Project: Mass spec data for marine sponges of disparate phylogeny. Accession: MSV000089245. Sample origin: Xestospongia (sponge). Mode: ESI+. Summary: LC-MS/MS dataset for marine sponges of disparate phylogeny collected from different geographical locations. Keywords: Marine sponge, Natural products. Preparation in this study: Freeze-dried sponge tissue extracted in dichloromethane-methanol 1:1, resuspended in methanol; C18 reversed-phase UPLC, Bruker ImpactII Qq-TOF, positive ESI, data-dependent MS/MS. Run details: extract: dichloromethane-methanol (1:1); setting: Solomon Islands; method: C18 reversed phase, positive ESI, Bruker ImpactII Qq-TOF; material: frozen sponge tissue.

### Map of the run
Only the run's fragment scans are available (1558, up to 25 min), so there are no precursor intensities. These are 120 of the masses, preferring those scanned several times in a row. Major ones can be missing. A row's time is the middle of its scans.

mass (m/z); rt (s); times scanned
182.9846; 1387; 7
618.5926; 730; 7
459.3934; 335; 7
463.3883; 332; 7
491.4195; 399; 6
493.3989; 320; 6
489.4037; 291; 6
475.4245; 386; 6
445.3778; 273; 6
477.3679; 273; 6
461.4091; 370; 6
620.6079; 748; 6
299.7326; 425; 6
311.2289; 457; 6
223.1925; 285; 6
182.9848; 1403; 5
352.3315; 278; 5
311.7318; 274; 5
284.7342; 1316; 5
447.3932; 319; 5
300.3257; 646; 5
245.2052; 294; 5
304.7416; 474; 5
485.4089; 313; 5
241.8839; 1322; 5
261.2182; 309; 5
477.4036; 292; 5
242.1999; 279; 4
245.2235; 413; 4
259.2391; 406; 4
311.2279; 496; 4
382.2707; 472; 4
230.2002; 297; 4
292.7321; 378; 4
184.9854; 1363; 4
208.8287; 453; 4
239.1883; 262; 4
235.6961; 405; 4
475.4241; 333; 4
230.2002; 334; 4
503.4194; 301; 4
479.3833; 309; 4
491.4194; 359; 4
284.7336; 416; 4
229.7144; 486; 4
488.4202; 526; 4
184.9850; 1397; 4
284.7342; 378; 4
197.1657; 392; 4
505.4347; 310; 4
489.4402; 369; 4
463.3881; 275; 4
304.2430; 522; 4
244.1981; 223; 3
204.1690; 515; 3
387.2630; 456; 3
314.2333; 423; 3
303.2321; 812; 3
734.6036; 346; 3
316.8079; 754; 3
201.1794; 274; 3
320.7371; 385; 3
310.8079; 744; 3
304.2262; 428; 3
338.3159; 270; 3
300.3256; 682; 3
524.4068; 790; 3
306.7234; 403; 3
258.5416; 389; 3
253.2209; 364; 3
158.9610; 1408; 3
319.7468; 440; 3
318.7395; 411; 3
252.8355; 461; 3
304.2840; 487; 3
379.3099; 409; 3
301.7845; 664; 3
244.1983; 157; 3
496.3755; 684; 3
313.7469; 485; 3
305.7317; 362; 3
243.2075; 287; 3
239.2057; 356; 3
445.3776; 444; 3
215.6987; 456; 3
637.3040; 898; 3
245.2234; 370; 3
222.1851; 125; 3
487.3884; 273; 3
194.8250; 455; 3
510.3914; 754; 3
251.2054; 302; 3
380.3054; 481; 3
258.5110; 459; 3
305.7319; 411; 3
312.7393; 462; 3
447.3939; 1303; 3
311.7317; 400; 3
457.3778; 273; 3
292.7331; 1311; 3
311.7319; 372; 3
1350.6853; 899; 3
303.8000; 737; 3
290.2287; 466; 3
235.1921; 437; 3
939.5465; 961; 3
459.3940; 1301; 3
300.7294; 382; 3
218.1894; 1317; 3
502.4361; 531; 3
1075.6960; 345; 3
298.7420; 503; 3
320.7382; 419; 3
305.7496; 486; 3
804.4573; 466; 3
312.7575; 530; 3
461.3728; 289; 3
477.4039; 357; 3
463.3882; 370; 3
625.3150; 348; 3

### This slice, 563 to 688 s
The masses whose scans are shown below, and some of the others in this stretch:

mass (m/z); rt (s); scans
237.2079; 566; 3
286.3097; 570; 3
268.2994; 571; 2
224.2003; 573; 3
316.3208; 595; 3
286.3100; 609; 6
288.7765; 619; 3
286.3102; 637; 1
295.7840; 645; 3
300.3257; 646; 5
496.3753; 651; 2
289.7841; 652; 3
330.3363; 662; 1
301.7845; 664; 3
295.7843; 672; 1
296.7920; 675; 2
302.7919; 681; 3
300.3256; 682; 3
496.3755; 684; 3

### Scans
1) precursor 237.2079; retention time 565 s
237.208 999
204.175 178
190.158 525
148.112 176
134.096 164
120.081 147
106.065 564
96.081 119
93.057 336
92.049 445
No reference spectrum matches. No confident formula. By mass alone: 148.112 C10H14N+, 134.096 C9H12N+, 106.065 C7H8N+, 96.081 C6H10N+, 92.049 C6H6N+.

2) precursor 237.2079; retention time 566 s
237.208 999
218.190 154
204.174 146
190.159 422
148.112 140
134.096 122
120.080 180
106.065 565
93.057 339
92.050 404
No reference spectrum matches. Formula candidates: C13H25N4+ 0.11. By mass alone: 148.112 C10H14N+, 106.065 C7H8N+, 92.050 C6H6N+.

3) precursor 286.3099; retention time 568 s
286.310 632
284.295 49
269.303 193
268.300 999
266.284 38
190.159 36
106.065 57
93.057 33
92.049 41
Tentatively 1-aminooctadecan-4-ol, CCCCCCCCCCCCCCC(O)CCCN or a related isomer (C18H39NO, [M+H]+).
Assigned peaks: 268.300 = C18H38N+ (loss of H2O); 286.310 = C18H40NO+ precursor

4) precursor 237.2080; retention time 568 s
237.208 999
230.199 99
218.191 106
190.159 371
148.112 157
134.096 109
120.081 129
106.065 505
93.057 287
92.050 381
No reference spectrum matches. No confident formula. By mass alone: 148.112 C10H14N+, 134.096 C9H12N+, 106.065 C7H8N+, 92.050 C6H6N+.

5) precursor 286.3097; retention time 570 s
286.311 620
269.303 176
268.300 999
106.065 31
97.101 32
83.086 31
Tentatively 1-aminooctadecan-4-ol, CCCCCCCCCCCCCCC(O)CCCN or a related isomer (C18H39NO, [M+H]+).
Assigned peaks: 268.300 = C18H38N+ (loss of H2O); 286.311 = C18H40NO+ precursor

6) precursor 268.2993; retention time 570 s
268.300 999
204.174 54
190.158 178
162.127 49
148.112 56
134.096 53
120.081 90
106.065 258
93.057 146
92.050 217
The ion is C18H38N+. This ion alone may not settle the call.

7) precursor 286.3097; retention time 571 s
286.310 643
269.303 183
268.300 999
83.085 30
Tentatively 1-aminooctadecan-4-ol, CCCCCCCCCCCCCCC(O)CCCN or a related isomer (C18H39NO, [M+H]+).
Assigned peaks: 268.300 = C18H38N+ (loss of H2O); 286.310 = C18H40NO+ precursor

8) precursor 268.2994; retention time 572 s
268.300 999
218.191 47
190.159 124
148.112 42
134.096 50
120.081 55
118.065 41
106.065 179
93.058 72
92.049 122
The ion is C18H38N+. This ion alone may not settle the call.

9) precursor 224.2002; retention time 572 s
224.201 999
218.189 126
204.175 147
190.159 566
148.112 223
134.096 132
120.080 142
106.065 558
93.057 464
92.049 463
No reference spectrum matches. Formula candidates: C14H26NO+ 0.71. If right, neutral C14H25NO, [M+H]+. Under C14H26NO+: peaks explained: 106.065 C7H8N+, 92.049 C6H6N+.

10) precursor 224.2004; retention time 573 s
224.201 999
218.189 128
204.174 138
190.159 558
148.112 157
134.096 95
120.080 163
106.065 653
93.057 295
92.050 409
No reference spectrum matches. Formula candidates: C14H26NO+ 0.71. If right, neutral C14H25NO, [M+H]+. Under C14H26NO+: assigned product ions: 106.065 C7H8N+, 92.050 C6H6N+.

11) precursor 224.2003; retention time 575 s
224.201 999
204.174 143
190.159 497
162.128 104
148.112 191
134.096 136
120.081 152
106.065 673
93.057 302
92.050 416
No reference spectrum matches. Formula candidates: C14H26NO+ 0.72. If right, neutral C14H25NO, [M+H]+. Under C14H26NO+: fragment formulas: 162.128 C11H16N+, 106.065 C7H8N+, 92.050 C6H6N+.

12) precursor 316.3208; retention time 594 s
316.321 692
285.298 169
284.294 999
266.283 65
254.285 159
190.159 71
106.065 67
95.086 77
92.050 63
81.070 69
Ion C19H42NO2+, likely [M+H]+ of C19H41NO2; structure open. Likely class: Organooxygen compounds.
Assigned peaks: 81.070 = C6H9+; 95.086 = C7H11+; 254.285 = C17H36N+ (loss of C2H6O2); 266.283 = C18H36N+; 284.294 = C18H38NO+ (loss of CH4O); 316.321 = C19H42NO2+ precursor

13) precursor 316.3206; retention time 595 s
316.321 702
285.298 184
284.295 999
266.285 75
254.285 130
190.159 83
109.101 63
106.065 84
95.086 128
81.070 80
Ion C19H42NO2+, likely [M+H]+ of C19H41NO2; structure open. Likely class: Organooxygen compounds.
Assigned peaks: 81.070 = C6H9+; 95.086 = C7H11+; 109.101 = C8H13+; 254.285 = C17H36N+ (loss of C2H6O2); 266.285 = C18H36N+; 284.295 = C18H38NO+ (loss of CH4O); 316.321 = C19H42NO2+ precursor

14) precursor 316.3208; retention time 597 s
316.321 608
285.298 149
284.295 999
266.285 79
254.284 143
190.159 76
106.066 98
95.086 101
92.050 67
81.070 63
Ion C19H42NO2+, likely [M+H]+ of C19H41NO2; structure open. Likely class: Organooxygen compounds.
Assigned peaks: 81.070 = C6H9+; 95.086 = C7H11+; 254.284 = C17H36N+ (loss of C2H6O2); 266.285 = C18H36N+; 284.295 = C18H38NO+ (loss of CH4O); 316.321 = C19H42NO2+ precursor

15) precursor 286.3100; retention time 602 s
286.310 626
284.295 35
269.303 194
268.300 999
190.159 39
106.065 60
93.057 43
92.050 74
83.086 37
Tentatively 1-aminooctadecan-4-ol, CCCCCCCCCCCCCCC(O)CCCN or a related isomer (C18H39NO, [M+H]+).
Assigned peaks: 268.300 = C18H38N+ (loss of H2O); 286.310 = C18H40NO+ precursor

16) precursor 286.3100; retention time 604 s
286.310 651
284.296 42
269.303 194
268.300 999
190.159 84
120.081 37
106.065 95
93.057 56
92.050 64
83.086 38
Tentatively 1-aminooctadecan-4-ol, CCCCCCCCCCCCCCC(O)CCCN or a related isomer (C18H39NO, [M+H]+).
Assigned peaks: 268.300 = C18H38N+ (loss of H2O); 286.310 = C18H40NO+ precursor

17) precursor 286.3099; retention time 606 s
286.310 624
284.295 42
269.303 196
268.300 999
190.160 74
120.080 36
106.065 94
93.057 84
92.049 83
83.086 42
Tentatively 1-aminooctadecan-4-ol, CCCCCCCCCCCCCCC(O)CCCN or a related isomer (C18H39NO, [M+H]+).
Assigned peaks: 83.086 = C6H11+; 268.300 = C18H38N+ (loss of H2O); 286.310 = C18H40NO+ precursor

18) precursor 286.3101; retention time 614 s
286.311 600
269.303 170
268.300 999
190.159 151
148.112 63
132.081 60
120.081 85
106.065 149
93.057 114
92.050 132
Likely the lipid SPB 18:0;O (C18H39NO, [M+H]+).
Assigned peaks: 268.300 = C18H38N+ (loss of H2O); 286.311 = C18H40NO+ precursor

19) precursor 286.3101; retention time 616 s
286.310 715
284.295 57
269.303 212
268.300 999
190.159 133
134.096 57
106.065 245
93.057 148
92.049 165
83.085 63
Tentatively 1-aminooctadecan-4-ol, CCCCCCCCCCCCCCC(O)CCCN or a related isomer (C18H39NO, [M+H]+).
Assigned peaks: 83.085 = C6H11+; 268.300 = C18H38N+ (loss of H2O); 286.310 = C18H40NO+ precursor

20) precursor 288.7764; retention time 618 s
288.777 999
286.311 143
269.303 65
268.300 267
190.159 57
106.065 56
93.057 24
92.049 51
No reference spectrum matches. No confident formula.

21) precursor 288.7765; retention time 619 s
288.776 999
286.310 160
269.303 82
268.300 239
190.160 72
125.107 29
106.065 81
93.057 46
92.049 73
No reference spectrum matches. No confident formula.

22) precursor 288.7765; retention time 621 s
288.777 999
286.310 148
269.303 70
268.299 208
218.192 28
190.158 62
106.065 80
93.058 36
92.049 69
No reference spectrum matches. No confident formula.

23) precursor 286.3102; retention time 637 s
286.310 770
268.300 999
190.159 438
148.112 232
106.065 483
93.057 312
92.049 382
The ion is C18H40NO+.

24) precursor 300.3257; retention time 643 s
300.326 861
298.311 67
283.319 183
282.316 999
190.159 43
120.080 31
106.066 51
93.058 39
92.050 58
Ion C19H42NO+, likely [M+H]+ of C19H41NO; structure open.
Assigned peaks: 282.316 = C19H40N+ (loss of H2O); 300.326 = C19H42NO+ precursor

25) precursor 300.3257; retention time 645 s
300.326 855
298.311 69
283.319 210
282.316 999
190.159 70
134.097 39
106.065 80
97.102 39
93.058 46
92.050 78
Ion C19H42NO+, likely [M+H]+ of C19H41NO; structure open.
Assigned peaks: 282.316 = C19H40N+ (loss of H2O); 300.326 = C19H42NO+ precursor

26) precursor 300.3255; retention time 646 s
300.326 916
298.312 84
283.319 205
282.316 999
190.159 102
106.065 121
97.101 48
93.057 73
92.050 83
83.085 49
Ion C19H42NO+, likely [M+H]+ of C19H41NO; structure open.
Assigned peaks: 83.085 = C6H11+; 97.101 = C7H13+; 282.316 = C19H40N+ (loss of H2O); 300.326 = C19H42NO+ precursor

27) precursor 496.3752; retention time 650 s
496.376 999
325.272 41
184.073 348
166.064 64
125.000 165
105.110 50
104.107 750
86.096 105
Likely the lipid LPC O-17:0 (C25H54NO6P, [M+H]+).
Assigned peaks: 86.096 = C5H12N+; 104.107 = C5H14NO+; 125.000 = C2H6O4P+; 184.073 = C5H15NO4P+; 496.376 = C25H55NO6P+ precursor

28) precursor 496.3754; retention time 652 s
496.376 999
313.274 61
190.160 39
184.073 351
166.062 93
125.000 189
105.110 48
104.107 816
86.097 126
Likely the lipid LPC O-17:0 (C25H54NO6P, [M+H]+).
Assigned peaks: 86.097 = C5H12N+; 104.107 = C5H14NO+; 125.000 = C2H6O4P+; 166.062 = C5H13NO3P+; 184.073 = C5H15NO4P+; 313.274 = C19H37O3+; 496.376 = C25H55NO6P+ precursor

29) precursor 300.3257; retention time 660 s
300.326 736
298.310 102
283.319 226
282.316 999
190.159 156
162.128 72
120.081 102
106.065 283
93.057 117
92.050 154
Ion C19H42NO+, likely [M+H]+ of C19H41NO; structure open.

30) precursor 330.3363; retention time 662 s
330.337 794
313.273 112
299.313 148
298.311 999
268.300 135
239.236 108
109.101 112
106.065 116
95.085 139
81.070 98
The ion is C20H44NO2+.
Assigned peaks: 81.070 = C6H9+; 95.085 = C7H11+; 109.101 = C8H13+; 268.300 = C18H38N+ (loss of C2H6O2); 298.311 = C19H40NO+ (loss of CH4O); 330.337 = C20H44NO2+ precursor

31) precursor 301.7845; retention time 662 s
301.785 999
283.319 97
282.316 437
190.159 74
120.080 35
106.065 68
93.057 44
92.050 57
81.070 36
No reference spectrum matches. No confident formula. By mass alone: 92.050 C6H6N+, 81.070 C6H9+.

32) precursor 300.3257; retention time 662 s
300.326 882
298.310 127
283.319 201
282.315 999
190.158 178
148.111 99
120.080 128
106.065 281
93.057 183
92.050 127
Ion C19H42NO+, likely [M+H]+ of C19H41NO; structure open.

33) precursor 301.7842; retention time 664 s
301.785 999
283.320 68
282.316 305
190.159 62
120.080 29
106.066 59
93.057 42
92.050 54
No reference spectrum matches. No confident formula. By mass alone: 92.050 C6H6N+.

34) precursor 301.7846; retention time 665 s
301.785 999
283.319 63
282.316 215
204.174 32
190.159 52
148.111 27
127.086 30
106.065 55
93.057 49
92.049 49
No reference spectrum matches. No confident formula. By mass alone: 92.049 C6H6N+.

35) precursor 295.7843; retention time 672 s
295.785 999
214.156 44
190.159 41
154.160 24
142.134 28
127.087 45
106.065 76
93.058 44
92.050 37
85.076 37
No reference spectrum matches. No confident formula. By mass alone: 92.050 C6H6N+, 85.076 C4H9N2+.

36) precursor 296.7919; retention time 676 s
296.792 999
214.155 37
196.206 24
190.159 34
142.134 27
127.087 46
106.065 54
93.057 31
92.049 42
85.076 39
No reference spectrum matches. No confident formula. By mass alone: 92.049 C6H6N+, 85.076 C4H9N2+.

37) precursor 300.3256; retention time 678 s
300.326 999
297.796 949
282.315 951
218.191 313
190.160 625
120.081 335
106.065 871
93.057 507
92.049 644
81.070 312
Ion C19H42NO+, likely [M+H]+ of C19H41NO; structure open.

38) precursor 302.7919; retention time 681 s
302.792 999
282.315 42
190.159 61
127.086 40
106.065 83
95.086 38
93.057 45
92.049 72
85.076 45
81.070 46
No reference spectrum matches. No confident formula. By mass alone: 95.086 C7H11+, 92.049 C6H6N+, 85.076 C4H9N2+, 81.070 C6H9+.

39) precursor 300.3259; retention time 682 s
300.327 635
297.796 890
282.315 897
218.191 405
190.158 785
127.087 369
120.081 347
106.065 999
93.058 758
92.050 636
Ion C19H42NO+, likely [M+H]+ of C19H41NO; structure open.

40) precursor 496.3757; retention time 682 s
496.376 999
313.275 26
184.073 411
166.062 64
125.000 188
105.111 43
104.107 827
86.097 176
Likely the lipid LPC O-17:0 (C25H54NO6P, [M+H]+).
Assigned peaks: 86.097 = C5H12N+; 104.107 = C5H14NO+; 125.000 = C2H6O4P+; 166.062 = C5H13NO3P+; 184.073 = C5H15NO4P+; 496.376 = C25H55NO6P+ precursor

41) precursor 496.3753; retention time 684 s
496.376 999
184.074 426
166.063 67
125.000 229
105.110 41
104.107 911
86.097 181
Likely the lipid LPC O-17:0 (C25H54NO6P, [M+H]+).
Assigned peaks: 86.097 = C5H12N+; 104.107 = C5H14NO+; 125.000 = C2H6O4P+; 166.063 = C5H13NO3P+; 184.074 = C5H15NO4P+; 496.376 = C25H55NO6P+ precursor

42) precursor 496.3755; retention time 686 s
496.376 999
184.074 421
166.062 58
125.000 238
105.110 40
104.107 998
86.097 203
Likely the lipid LPC O-17:0 (C25H54NO6P, [M+H]+).
Assigned peaks: 86.097 = C5H12N+; 104.107 = C5H14NO+; 125.000 = C2H6O4P+; 166.062 = C5H13NO3P+; 184.074 = C5H15NO4P+; 496.376 = C25H55NO6P+ precursor

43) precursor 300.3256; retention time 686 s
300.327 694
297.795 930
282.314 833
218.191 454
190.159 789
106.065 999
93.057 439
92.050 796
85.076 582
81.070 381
Ion C19H42NO+, likely [M+H]+ of C19H41NO; structure open.

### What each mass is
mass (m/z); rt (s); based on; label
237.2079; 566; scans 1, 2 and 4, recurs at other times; unknown (perhaps background, or a peak's tail)
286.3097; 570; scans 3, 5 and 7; tentatively 1-aminooctadecan-4-ol or an isomer, C18H39NO [M+H]+
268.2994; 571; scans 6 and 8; probably C18H38N+
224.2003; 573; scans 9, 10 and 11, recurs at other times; unknown (perhaps background, or a peak's tail)
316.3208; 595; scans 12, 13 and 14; probably C19H41NO2 [M+H]+
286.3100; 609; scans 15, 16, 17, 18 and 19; likely SPB 18:0;O, C18H39NO [M+H]+
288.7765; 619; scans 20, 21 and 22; unknown
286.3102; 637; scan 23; probably C18H40NO+
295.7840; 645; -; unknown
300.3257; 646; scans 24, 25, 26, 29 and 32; probably C19H41NO [M+H]+
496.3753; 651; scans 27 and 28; likely LPC O-17:0, C25H54NO6P [M+H]+
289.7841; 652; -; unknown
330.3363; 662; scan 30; C20H44NO2+
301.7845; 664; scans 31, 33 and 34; unknown
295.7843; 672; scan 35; unknown
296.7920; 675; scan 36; unknown
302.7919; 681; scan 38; unknown
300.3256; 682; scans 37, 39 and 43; probably C19H41NO [M+H]+
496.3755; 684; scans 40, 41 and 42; likely LPC O-17:0, C25H54NO6P [M+H]+